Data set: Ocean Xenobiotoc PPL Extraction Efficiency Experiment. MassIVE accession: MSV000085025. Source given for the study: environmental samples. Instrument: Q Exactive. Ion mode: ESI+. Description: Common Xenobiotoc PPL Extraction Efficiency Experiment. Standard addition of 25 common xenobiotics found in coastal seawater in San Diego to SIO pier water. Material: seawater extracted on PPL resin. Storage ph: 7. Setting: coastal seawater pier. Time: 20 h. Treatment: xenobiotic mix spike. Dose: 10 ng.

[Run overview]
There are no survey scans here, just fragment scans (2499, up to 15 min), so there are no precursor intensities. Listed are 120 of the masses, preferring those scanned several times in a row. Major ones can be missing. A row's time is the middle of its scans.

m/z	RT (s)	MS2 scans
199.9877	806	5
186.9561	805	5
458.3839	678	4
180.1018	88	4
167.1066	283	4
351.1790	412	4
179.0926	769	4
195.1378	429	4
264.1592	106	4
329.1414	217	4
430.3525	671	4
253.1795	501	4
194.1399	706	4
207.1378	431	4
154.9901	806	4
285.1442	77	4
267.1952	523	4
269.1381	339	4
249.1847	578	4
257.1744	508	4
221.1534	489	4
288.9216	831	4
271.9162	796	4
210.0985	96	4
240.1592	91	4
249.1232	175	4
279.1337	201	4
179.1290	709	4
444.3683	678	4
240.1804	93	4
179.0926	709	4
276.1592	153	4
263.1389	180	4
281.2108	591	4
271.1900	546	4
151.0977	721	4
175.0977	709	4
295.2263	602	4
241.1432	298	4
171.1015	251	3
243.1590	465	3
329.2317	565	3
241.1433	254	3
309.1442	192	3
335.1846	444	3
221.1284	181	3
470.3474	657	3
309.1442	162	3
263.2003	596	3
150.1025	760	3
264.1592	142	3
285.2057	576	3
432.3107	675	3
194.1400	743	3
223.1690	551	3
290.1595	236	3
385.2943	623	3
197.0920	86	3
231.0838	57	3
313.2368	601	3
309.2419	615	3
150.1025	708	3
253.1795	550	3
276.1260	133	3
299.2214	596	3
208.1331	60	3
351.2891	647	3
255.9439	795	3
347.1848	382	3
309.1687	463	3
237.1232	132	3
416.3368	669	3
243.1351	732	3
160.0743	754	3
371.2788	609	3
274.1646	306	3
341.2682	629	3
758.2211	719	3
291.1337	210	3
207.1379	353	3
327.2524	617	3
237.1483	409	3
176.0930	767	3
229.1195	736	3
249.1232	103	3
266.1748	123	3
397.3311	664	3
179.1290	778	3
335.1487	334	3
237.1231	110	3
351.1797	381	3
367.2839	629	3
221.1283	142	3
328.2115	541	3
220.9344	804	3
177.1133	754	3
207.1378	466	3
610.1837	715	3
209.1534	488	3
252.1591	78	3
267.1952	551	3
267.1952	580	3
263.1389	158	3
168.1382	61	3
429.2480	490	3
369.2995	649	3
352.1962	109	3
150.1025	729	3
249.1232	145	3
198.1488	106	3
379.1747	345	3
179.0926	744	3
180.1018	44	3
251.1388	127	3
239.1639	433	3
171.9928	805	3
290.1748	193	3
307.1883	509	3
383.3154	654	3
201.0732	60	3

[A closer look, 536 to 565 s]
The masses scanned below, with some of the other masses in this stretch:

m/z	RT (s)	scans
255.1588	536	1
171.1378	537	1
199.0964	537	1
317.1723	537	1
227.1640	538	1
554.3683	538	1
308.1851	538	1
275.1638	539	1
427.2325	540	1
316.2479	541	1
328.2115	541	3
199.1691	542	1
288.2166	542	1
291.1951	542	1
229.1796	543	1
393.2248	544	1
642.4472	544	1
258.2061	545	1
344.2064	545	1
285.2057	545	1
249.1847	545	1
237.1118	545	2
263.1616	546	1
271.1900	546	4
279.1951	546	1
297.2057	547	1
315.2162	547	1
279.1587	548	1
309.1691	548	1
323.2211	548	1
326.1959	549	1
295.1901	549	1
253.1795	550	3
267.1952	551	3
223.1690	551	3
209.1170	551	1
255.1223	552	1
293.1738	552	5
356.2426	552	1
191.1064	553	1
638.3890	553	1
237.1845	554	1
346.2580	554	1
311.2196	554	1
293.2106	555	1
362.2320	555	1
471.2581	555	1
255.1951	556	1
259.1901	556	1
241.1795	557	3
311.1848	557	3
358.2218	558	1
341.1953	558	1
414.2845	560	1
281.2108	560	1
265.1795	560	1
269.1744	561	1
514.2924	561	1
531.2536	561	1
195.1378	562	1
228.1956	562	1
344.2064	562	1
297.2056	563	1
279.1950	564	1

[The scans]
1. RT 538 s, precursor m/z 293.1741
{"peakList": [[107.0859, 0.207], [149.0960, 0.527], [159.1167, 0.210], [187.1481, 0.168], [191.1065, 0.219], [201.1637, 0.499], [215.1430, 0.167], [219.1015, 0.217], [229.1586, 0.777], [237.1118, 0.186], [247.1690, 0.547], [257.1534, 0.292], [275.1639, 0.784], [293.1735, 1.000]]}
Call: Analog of parthenolide (C=C1C(=O)OC2C1CCC(C)=CCCC1(C)OC21); mass difference +44.0262, +C2H4O. So [M+H]+ of C17H24O4. The scaffold is a hypothesis.
Peak assignments:
- 107.0859 C8H11+
- 149.0960 C10H13O+
- 159.1167 C12H15+
- 187.1481 C14H19+
- 191.1065 C12H15O2+
- 215.1430 C15H19O+ (C2H6O3 lost)
- 219.1015 C13H15O3+ (C4H10O lost)
- 229.1586 C16H21O+ (CH2O2 + H2O lost)
- 247.1690 C16H23O2+ (CH2O2 lost)
- 257.1534 C17H21O2+ (2 H2O lost)
- 275.1639 C17H23O3+ (H2O lost)
- 293.1735 C17H25O4+ precursor

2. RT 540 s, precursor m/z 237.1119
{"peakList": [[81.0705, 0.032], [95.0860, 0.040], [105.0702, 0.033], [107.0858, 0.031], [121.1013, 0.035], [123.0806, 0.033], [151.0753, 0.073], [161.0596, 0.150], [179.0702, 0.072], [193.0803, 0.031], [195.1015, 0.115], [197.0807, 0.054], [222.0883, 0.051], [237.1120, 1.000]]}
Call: The ion is C13H17O4+. May be an in-source fragment.
Peak assignments:
- 81.0705 C6H9+
- 95.0860 C7H11+
- 105.0702 C8H9+
- 107.0858 C8H11+
- 151.0753 C9H11O2+ (C4H6O2 lost)
- 161.0596 C10H9O2+ (C3H8O2 lost)
- 179.0702 C10H11O3+ (C3H6O lost)
- 195.1015 C11H15O3+ (C2H2O lost)
- 197.0807 C10H13O4+ (C3H4 lost)
- 222.0883 C12H14O4+•
- 237.1120 C13H17O4+ precursor

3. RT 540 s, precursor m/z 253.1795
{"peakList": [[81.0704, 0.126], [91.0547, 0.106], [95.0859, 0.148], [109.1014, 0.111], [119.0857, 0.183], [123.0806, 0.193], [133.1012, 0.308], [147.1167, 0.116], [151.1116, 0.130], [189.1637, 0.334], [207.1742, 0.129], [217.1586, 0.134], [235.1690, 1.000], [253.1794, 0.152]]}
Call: The ion is C15H25O3+.
Peak assignments:
- 81.0704 C6H9+
- 91.0547 C7H7+
- 95.0859 C7H11+
- 109.1014 C8H13+
- 119.0857 C9H11+
- 147.1167 C11H15+
- 151.1116 C10H15O+
- 189.1637 C14H21+ (CH2O2 + H2O lost)
- 207.1742 C14H23O+ (CH2O2 lost)
- 217.1586 C15H21O+ (2 H2O lost)
- 235.1690 C15H23O2+ (H2O lost)
- 253.1794 C15H25O3+ precursor

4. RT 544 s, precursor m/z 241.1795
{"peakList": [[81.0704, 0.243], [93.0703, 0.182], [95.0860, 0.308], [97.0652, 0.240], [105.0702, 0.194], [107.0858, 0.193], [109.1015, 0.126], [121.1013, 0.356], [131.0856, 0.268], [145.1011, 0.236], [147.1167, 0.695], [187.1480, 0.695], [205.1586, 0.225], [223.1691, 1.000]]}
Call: The ion is C14H25O3+.
Peak assignments:
- 81.0704 C6H9+
- 93.0703 C7H9+
- 95.0860 C7H11+
- 97.0652 C6H9O+
- 105.0702 C8H9+
- 107.0858 C8H11+
- 109.1015 C8H13+
- 131.0856 C10H11+
- 145.1011 C11H13+
- 147.1167 C11H15+
- 187.1480 C14H19+ (3 H2O lost)
- 205.1586 C14H21O+ (2 H2O lost)
- 223.1691 C14H23O2+ (H2O lost)

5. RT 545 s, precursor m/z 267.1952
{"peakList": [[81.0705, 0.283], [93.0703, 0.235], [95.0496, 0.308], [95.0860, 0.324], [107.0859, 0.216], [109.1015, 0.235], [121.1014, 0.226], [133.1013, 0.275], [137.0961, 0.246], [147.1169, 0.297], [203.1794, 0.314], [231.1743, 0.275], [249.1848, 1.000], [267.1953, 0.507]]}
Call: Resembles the [M+H-2H2O]+ spectrum of FA 18:2;O3 (m/z 293.2111); the precursor differs by -C2H2. Ion formula C16H27O3+. The formula is firmer than the structure.
Peak assignments:
- 81.0705 C6H9+
- 93.0703 C7H9+
- 95.0496 C6H7O+
- 95.0860 C7H11+
- 107.0859 C8H11+
- 109.1015 C8H13+
- 137.0961 C9H13O+
- 147.1169 C11H15+
- 203.1794 C15H23+ (CH2O2 + H2O lost)
- 231.1743 C16H23O+ (2 H2O lost)
- 249.1848 C16H25O2+ (H2O lost)
- 267.1953 C16H27O3+ precursor

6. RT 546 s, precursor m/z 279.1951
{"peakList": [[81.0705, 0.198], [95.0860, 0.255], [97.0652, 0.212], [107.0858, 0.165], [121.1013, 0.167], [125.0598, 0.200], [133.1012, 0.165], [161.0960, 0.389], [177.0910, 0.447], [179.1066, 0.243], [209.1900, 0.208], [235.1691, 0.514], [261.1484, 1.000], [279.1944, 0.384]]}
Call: The ion is C17H27O3+.
Peak assignments:
- 81.0705 C6H9+
- 95.0860 C7H11+
- 97.0652 C6H9O+
- 107.0858 C8H11+
- 125.0598 C7H9O2+
- 161.0960 C11H13O+
- 177.0910 C11H13O2+
- 179.1066 C11H15O2+
- 209.1900 C14H25O+ (C3H2O2 lost)
- 235.1691 C15H23O2+ (C2H4O lost)
- 279.1944 C17H27O3+ precursor

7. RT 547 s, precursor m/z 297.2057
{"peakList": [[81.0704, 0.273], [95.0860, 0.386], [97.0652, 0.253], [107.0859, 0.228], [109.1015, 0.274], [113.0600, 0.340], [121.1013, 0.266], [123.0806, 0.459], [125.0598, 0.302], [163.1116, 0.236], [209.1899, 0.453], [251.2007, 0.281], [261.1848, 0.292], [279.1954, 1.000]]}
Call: The ion is C17H29O4+.
Peak assignments:
- 81.0704 C6H9+
- 95.0860 C7H11+
- 97.0652 C6H9O+
- 107.0859 C8H11+
- 109.1015 C8H13+
- 113.0600 C6H9O2+
- 125.0598 C7H9O2+
- 163.1116 C11H15O+
- 209.1899 C14H25O+ (C3H4O3 lost)
- 251.2007 C16H27O2+ (CH2O2 lost)
- 261.1848 C17H25O2+ (2 H2O lost)
- 279.1954 C17H27O3+ (H2O lost)

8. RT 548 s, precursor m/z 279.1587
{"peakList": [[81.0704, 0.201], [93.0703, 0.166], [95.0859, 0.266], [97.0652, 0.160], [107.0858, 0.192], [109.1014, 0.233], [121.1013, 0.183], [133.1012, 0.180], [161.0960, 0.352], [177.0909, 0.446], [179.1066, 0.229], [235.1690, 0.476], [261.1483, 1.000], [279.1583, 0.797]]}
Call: C16H23O4+; most likely C16H22O4 as [M+H]+. No structure assigned.
Peak assignments:
- 81.0704 C6H9+
- 93.0703 C7H9+
- 95.0859 C7H11+
- 97.0652 C6H9O+
- 107.0858 C8H11+
- 109.1014 C8H13+
- 161.0960 C11H13O+
- 177.0909 C11H13O2+
- 179.1066 C11H15O2+
- 235.1690 C15H23O2+ (CO2 lost)
- 261.1483 C16H21O3+ (H2O lost)
- 279.1583 C16H23O4+ precursor

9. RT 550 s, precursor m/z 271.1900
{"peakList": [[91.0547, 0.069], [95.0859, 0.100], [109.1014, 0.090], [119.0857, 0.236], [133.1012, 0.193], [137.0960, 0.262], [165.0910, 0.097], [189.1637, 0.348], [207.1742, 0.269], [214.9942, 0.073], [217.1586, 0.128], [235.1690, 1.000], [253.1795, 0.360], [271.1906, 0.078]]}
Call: C15H27O4+; most likely C15H26O4 as [M+H]+. No structure assigned.
Peak assignments:
- 91.0547 C7H7+
- 95.0859 C7H11+
- 109.1014 C8H13+
- 119.0857 C9H11+
- 137.0960 C9H13O+
- 189.1637 C14H21+
- 207.1742 C14H23O+ (CH2O2 + H2O lost)
- 217.1586 C15H21O+ (3 H2O lost)
- 235.1690 C15H23O2+ (2 H2O lost)
- 253.1795 C15H25O3+ (H2O lost)
- 271.1906 C15H27O4+ precursor

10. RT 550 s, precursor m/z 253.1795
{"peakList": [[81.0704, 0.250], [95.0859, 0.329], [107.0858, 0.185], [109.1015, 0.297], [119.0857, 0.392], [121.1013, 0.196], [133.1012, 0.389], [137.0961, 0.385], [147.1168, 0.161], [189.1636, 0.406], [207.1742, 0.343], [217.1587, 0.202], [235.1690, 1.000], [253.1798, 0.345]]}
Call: Elutes with scan 9, and the two masses fit one molecule, C15H26O4, as [M+H]+ there and [M+H-H2O]+ here. The ion is then C15H25O3+.
Peak assignments:
- 81.0704 C6H9+
- 95.0859 C7H11+
- 107.0858 C8H11+
- 109.1015 C8H13+
- 119.0857 C9H11+
- 137.0961 C9H13O+
- 147.1168 C11H15+
- 189.1636 C14H21+ (CH2O2 + H2O lost)
- 207.1742 C14H23O+ (CH2O2 lost)
- 217.1587 C15H21O+ (2 H2O lost)
- 235.1690 C15H23O2+ (H2O lost)
- 253.1798 C15H25O3+ precursor

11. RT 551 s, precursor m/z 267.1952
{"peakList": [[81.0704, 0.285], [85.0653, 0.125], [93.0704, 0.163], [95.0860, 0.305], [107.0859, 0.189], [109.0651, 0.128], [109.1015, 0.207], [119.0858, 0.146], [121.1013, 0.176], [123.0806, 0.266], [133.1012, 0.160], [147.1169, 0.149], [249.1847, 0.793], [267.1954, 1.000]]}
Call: C16H27O3+; most likely C16H26O3 as [M+H]+. No structure assigned.
Peak assignments:
- 81.0704 C6H9+
- 85.0653 C5H9O+
- 93.0704 C7H9+
- 95.0860 C7H11+
- 107.0859 C8H11+
- 109.0651 C7H9O+
- 109.1015 C8H13+
- 119.0858 C9H11+
- 147.1169 C11H15+
- 249.1847 C16H25O2+ (H2O lost)
- 267.1954 C16H27O3+ precursor
Structure candidates for C16H26O3 [M+H]+, most likely first:
- 9-(5-propylfuran-2-yl)nonanoic acid, CCCc1ccc(CCCCCCCCC(=O)O)o1, p=0.24
- 5-Butyl-2-furanoctanoic acid, CCCCc1ccc(CCCCCCCC(=O)O)o1, p=0.13
- none of these, p=0.63

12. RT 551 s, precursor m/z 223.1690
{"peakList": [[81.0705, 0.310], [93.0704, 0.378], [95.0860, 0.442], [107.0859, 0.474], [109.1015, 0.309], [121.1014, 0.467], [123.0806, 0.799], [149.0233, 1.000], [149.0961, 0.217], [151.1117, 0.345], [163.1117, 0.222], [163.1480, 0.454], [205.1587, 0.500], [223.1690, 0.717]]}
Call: The ion is C14H23O2+.
Peak assignments:
- 81.0705 C6H9+
- 93.0704 C7H9+
- 95.0860 C7H11+
- 107.0859 C8H11+
- 109.1015 C8H13+
- 149.0961 C10H13O+ (C4H10O lost)
- 151.1117 C10H15O+ (C4H8O lost)
- 163.1117 C11H15O+ (C3H8O lost)
- 163.1480 C12H19+ (C2H4O2 lost)
- 205.1587 C14H21O+ (H2O lost)
- 223.1690 C14H23O2+ precursor

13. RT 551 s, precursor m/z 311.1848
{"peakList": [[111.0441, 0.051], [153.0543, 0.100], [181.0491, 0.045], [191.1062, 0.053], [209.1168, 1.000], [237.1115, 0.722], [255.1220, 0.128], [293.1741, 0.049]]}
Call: Ion formula probably C17H27O5+.
Peak assignments:
- 111.0441 C6H7O2+
- 153.0543 C8H9O3+
- 181.0491 C9H9O4+
- 191.1062 C12H15O2+
- 209.1168 C12H17O3+

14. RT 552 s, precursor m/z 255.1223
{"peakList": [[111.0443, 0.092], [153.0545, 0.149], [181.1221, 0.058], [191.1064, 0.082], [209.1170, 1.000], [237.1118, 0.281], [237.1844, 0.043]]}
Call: C13H19O5+; most likely C13H18O5 as [M+H]+. No structure assigned.
Peak assignments:
- 111.0443 C6H7O2+
- 153.0545 C8H9O3+
- 181.1221 C11H17O2+ (C2H2O3 lost)
- 191.1064 C12H15O2+ (CH2O2 + H2O lost)
- 209.1170 C12H17O3+ (CH2O2 lost)
- 237.1118 C13H17O4+ (H2O lost)
Structure candidates for C13H18O5 [M+H]+, most likely first:
- CC(=O)C(CC(=O)O)C1=C(O)CC(C)(C)CC1=O, p=0.26
- CC1(C)CC(=O)C(=C(O)CCCC(=O)O)C(=O)C1, p=0.22
- CC1(C)CC2(C)CC(=O)C1C(C(=O)O)C2C(=O)O, p=0.09
- none of these, p=0.43

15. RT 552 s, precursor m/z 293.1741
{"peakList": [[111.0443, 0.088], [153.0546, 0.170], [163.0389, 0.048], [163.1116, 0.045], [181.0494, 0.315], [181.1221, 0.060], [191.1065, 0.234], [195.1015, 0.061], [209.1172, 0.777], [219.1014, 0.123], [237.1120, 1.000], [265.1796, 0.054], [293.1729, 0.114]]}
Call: C17H25O4+; most likely C17H24O4 as [M+H]+. No structure assigned.
Peak assignments:
- 111.0443 C6H7O2+
- 153.0546 C8H9O3+
- 163.0389 C9H7O3+
- 163.1116 C11H15O+
- 181.0494 C9H9O4+
- 181.1221 C11H17O2+
- 191.1065 C12H15O2+
- 195.1015 C11H15O3+ (C6H10O lost)
- 209.1172 C12H17O3+ (C5H8O lost)
- 219.1014 C13H15O3+ (C4H10O lost)
- 237.1120 C13H17O4+ (C4H8 lost)
- 265.1796 C16H25O3+ (CO lost)
- 293.1729 C17H25O4+ precursor

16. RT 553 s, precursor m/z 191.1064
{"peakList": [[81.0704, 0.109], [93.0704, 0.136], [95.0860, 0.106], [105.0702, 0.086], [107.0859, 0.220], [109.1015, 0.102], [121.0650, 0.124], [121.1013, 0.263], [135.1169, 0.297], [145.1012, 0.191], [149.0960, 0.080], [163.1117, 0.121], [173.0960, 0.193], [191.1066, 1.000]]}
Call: The ion is C12H15O2+.
Peak assignments:
- 81.0704 C6H9+
- 93.0704 C7H9+ (C5H6O2 lost)
- 95.0860 C7H11+ (C5H4O2 lost)
- 105.0702 C8H9+ (C4H6O2 lost)
- 107.0859 C8H11+ (C4H4O2 lost)
- 109.1015 C8H13+ (C4H2O2 lost)
- 121.0650 C8H9O+ (C4H6O lost)
- 135.1169 C10H15+ (C2O2 lost)
- 145.1012 C11H13+ (CH2O2 lost)
- 149.0960 C10H13O+ (C2H2O lost)
- 163.1117 C11H15O+ (CO lost)
- 173.0960 C12H13O+ (H2O lost)
- 191.1066 C12H15O2+ precursor

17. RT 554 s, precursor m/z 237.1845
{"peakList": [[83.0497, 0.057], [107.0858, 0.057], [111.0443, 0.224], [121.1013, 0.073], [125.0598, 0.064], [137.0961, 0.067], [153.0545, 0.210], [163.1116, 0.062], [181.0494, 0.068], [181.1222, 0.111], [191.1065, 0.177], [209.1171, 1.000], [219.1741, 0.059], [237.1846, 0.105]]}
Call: C15H25O2+; most likely C15H24O2 as [M+H]+. No structure assigned. Some main peaks are unassigned, so the spectrum may be mixed.

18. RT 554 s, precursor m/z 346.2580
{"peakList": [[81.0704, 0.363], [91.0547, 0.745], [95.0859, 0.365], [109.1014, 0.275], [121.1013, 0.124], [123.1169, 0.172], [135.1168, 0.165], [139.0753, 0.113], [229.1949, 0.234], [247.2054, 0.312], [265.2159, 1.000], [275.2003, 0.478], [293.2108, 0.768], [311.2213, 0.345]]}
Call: C18H36NO5+; most likely C18H32O5 as [M+NH4]+. No structure assigned.
Peak assignments:
- 81.0704 C6H9+
- 91.0547 C7H7+
- 95.0859 C7H11+
- 109.1014 C8H13+
- 123.1169 C9H15+
- 135.1168 C10H15+
- 139.0753 C8H11O2+
- 229.1949 C17H25+
- 247.2054 C17H27O+
- 265.2159 C17H29O2+
- 275.2003 C18H27O2+
- 293.2108 C18H29O3+ (2 H2O + NH3 lost)

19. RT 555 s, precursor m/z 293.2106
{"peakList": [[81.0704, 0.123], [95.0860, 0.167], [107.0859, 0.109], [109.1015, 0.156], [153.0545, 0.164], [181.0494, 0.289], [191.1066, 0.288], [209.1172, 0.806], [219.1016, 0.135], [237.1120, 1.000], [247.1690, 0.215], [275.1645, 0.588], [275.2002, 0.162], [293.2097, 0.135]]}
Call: The ion is C18H29O3+.
Peak assignments:
- 81.0704 C6H9+
- 95.0860 C7H11+
- 107.0859 C8H11+
- 109.1015 C8H13+
- 153.0545 C8H9O3+
- 191.1066 C12H15O2+
- 209.1172 C12H17O3+ (C6H12 lost)
- 247.1690 C16H23O2+ (C2H6O lost)
- 275.2002 C18H27O2+ (H2O lost)
- 293.2097 C18H29O3+ precursor

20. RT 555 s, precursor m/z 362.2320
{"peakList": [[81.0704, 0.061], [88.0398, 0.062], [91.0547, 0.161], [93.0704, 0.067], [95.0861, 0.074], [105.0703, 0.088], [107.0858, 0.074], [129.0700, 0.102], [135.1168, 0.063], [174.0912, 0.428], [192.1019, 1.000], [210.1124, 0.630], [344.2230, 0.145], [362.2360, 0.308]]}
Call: The ion is C21H32NO4+.
Peak assignments:
- 81.0704 C6H9+
- 88.0398 C3H6NO2+
- 91.0547 C7H7+
- 93.0704 C7H9+
- 95.0861 C7H11+
- 105.0703 C8H9+
- 107.0858 C8H11+
- 129.0700 C10H9+
- 135.1168 C10H15+
- 174.0912 C11H12NO+
- 192.1019 C11H14NO2+
- 210.1124 C11H16NO3+
- 344.2230 C21H30NO3+ (H2O lost)
- 362.2360 C21H32NO4+ precursor

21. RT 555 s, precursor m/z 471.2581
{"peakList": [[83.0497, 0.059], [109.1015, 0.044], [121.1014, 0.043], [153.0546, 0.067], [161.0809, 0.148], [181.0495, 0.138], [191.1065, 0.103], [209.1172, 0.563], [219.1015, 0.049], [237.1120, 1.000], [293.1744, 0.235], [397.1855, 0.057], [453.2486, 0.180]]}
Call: Ion formula probably C24H39O9+.
Peak assignments:
- 83.0497 C5H7O+
- 109.1015 C8H13+
- 153.0546 C8H9O3+
- 161.0809 C7H13O4+
- 181.0495 C9H9O4+
- 191.1065 C12H15O2+
- 209.1172 C12H17O3+
- 219.1015 C13H15O3+
- 237.1120 C13H17O4+
- 293.1744 C17H25O4+
- 397.1855 C20H29O8+ (C4H10O lost)
- 453.2486 C24H37O8+ (H2O lost)

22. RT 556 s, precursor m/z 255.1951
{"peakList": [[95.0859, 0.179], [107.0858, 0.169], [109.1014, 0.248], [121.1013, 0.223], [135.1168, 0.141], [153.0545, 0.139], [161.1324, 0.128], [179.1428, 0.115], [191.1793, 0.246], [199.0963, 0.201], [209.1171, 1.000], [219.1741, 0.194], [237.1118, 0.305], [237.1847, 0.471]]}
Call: The ion is C15H27O3+.
Peak assignments:
- 95.0859 C7H11+
- 107.0858 C8H11+
- 109.1014 C8H13+
- 135.1168 C10H15+
- 161.1324 C12H17+
- 179.1428 C12H19O+ (C3H8O2 lost)
- 191.1793 C14H23+ (CH2O2 + H2O lost)
- 219.1741 C15H23O+ (2 H2O lost)
- 237.1847 C15H25O2+ (H2O lost)

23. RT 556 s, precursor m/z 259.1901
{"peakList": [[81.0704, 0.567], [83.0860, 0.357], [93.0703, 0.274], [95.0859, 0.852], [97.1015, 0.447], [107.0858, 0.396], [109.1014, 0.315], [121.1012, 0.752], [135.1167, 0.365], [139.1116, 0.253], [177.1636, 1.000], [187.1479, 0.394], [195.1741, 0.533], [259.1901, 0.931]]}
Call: [M+H]+ of C14H26O4; probably Tetradecanedioic acid, O=C(O)CCCCCCCCCCCCC(=O)O or a near isomer. Class: Fatty Acyls.
Peak assignments:
- 81.0704 C6H9+
- 83.0860 C6H11+
- 93.0703 C7H9+
- 95.0859 C7H11+
- 97.1015 C7H13+
- 107.0858 C8H11+
- 109.1014 C8H13+
- 135.1167 C10H15+
- 139.1116 C9H15O+
- 177.1636 C13H21+
- 187.1479 C14H19+
- 195.1741 C13H23O+ (CH2O2 + H2O lost)
- 259.1901 C14H27O4+ precursor

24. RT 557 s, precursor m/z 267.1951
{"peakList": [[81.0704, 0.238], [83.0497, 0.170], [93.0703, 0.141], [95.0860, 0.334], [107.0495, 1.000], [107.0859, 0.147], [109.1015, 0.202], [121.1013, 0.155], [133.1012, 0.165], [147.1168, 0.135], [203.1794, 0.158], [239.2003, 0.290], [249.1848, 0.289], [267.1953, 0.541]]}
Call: The ion is C16H27O3+.
Peak assignments:
- 81.0704 C6H9+
- 83.0497 C5H7O+
- 93.0703 C7H9+
- 95.0860 C7H11+
- 107.0495 C7H7O+
- 107.0859 C8H11+
- 109.1015 C8H13+
- 147.1168 C11H15+
- 203.1794 C15H23+ (CH2O2 + H2O lost)
- 239.2003 C15H27O2+ (CO lost)
- 249.1848 C16H25O2+ (H2O lost)
- 267.1953 C16H27O3+ precursor

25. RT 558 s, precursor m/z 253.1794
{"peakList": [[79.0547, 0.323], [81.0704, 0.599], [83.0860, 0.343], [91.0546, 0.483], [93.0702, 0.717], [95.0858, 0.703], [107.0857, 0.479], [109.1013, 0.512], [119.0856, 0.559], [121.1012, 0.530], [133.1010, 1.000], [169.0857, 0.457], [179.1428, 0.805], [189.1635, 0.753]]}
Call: Comes out with scan 9, and together they fit one molecule, C15H26O4, as [M+H]+ there and [M+H-H2O]+ here. That would make the ion C15H25O3+.
Peak assignments:
- 79.0547 C6H7+
- 81.0704 C6H9+
- 83.0860 C6H11+
- 91.0546 C7H7+
- 93.0702 C7H9+
- 95.0858 C7H11+
- 107.0857 C8H11+
- 109.1013 C8H13+
- 119.0856 C9H11+
- 169.0857 C9H13O3+ (C6H12 lost)
- 179.1428 C12H19O+ (C3H6O2 lost)
- 189.1635 C14H21+ (CH2O2 + H2O lost)

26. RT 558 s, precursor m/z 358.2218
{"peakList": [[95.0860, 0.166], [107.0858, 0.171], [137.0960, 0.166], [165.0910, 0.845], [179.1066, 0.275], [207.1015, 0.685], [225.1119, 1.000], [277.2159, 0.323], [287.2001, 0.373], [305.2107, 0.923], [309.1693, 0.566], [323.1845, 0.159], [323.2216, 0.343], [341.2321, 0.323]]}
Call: C18H32NO6+; most likely C18H28O6 as [M+NH4]+. No structure assigned.
Peak assignments:
- 95.0860 C7H11+
- 107.0858 C8H11+
- 137.0960 C9H13O+
- 165.0910 C10H13O2+
- 179.1066 C11H15O2+
- 225.1119 C12H17O4+
- 309.1693 C17H25O5+

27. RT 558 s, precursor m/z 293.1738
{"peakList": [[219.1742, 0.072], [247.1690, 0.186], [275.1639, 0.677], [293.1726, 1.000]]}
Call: Neutral losses: H2O to 275.1639, CH2O2 to 247.1690, C2H2O3 to 219.1742. Formula candidates: C17H25O4+, score 0.68. Top candidate: [M+H]+ of C17H24O4. Under C17H25O4+: assigned ions: 275.1639 C17H23O3+, 247.1690 C16H23O2+, 219.1742 C15H23O+. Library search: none.

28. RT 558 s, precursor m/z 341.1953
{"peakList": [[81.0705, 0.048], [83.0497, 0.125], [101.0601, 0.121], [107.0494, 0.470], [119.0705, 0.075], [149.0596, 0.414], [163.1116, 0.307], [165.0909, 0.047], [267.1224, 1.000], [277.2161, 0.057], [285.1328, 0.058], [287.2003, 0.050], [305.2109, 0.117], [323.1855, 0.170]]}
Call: Comes out with scan 26, and the two masses fit one molecule, C18H28O6, as [M+NH4]+ there and [M+H]+ here. The ion is then C18H29O6+.
Peak assignments:
- 81.0705 C6H9+
- 83.0497 C5H7O+
- 101.0601 C5H9O2+
- 107.0494 C7H7O+
- 119.0705 C5H11O3+
- 149.0596 C9H9O2+
- 163.1116 C11H15O+
- 165.0909 C10H13O2+
- 267.1224 C14H19O5+ (C4H10O lost)
- 323.1855 C18H27O5+ (H2O lost)

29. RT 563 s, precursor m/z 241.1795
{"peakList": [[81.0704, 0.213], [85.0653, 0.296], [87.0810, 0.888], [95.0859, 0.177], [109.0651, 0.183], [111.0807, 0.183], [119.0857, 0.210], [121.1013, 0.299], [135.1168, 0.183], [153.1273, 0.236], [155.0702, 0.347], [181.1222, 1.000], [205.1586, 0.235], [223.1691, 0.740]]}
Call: Comes out with scan 23, and together they fit one molecule, C14H26O4, as [M+H]+ there and [M+H-H2O]+ here. So this ion is probably C14H25O3+.
Peak assignments:
- 81.0704 C6H9+
- 85.0653 C5H9O+
- 87.0810 C5H11O+
- 95.0859 C7H11+
- 109.0651 C7H9O+
- 111.0807 C7H11O+
- 119.0857 C9H11+
- 135.1168 C10H15+
- 153.1273 C10H17O+ (C4H8O2 lost)
- 155.0702 C8H11O3+ (C6H14 lost)
- 181.1222 C11H17O2+ (C3H8O lost)
- 205.1586 C14H21O+ (2 H2O lost)
- 223.1691 C14H23O2+ (H2O lost)

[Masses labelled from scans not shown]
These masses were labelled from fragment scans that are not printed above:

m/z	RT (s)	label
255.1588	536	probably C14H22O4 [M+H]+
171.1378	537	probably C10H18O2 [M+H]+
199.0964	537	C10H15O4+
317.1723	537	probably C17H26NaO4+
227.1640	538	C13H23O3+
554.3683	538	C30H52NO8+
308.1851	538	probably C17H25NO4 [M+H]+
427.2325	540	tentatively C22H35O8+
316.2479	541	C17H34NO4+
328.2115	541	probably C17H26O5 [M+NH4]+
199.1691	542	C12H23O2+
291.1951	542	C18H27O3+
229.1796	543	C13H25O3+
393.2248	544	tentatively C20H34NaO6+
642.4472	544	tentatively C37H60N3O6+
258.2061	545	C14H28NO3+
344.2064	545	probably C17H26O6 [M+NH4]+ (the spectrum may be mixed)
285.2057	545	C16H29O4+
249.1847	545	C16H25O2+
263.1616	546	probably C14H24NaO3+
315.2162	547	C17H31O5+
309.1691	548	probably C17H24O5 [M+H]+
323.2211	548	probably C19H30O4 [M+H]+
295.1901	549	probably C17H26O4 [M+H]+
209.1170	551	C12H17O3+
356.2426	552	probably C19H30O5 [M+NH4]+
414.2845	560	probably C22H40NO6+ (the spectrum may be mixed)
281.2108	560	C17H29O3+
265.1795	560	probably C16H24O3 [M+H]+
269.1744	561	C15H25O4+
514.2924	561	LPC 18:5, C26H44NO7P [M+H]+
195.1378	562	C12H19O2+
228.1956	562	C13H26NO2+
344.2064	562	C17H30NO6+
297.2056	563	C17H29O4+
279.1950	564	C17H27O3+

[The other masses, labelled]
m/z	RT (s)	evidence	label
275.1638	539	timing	probably [M+H-2H2O]+ of the molecule that gives 328.2115 (C17H26O5)
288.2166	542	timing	probably [M+NH4]+ of the molecule that gives 271.1900 (C15H26O4)
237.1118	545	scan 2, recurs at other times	C13H17O4+ (perhaps background, or a peak's tail)
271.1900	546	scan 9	probably C15H26O4 [M+H]+
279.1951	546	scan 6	C17H27O3+
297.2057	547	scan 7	C17H29O4+
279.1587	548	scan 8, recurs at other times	probably C16H22O4 [M+H]+ (perhaps background, or a peak's tail)
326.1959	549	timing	probably [M+NH4]+ of the molecule that gives 309.1691 (C17H24O5)
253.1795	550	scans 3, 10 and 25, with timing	probably [M+H-H2O]+ of the molecule that gives 271.1900 (C15H26O4)
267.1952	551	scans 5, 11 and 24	probably C16H26O3 [M+H]+
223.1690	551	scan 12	C14H23O2+
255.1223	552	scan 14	probably C13H18O5 [M+H]+
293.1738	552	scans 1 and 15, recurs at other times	probably C17H24O4 [M+H]+ (perhaps background, or a peak's tail)
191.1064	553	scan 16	C12H15O2+
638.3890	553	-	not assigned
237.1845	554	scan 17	probably C15H24O2 [M+H]+ (the spectrum may be mixed)
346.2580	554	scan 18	probably C18H32O5 [M+NH4]+
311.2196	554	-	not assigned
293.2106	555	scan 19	C18H29O3+
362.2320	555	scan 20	C21H32NO4+
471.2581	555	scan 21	tentatively C24H39O9+
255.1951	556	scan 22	C15H27O3+
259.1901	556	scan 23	likely Tetradecanedioic acid or an isomer, C14H26O4 [M+H]+
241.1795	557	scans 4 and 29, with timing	probably [M+H-H2O]+ of the molecule that gives 259.1901 (likely Tetradecanedioic acid or an isomer)
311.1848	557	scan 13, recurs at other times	tentatively C17H27O5+ (perhaps background, or a peak's tail)
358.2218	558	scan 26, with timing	probably [M+NH4]+ of the molecule that gives 341.1953 (C18H28O6)
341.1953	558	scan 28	probably C18H28O6 [M+H]+
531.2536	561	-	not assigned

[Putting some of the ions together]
- At 541 s, 2 masses probably come from one molecule, C17H26O5: 328.2115 [M+NH4]+ and 275.1638 [M+H-2H2O]+.
- At 546 s, 3 masses probably come from one molecule, C15H26O4: 271.1900 [M+H]+, 288.2166 [M+NH4]+ and 253.1795 [M+H-H2O]+.
- At 548 s, 2 masses probably come from one molecule, C17H24O5: 309.1691 [M+H]+ and 326.1959 [M+NH4]+.
- At 556 s, 2 masses probably come from one molecule, likely Tetradecanedioic acid or an isomer (C14H26O4): 259.1901 [M+H]+ and 241.1795 [M+H-H2O]+.
- At 558 s, 2 masses probably come from one molecule, C18H28O6: 341.1953 [M+H]+ and 358.2218 [M+NH4]+.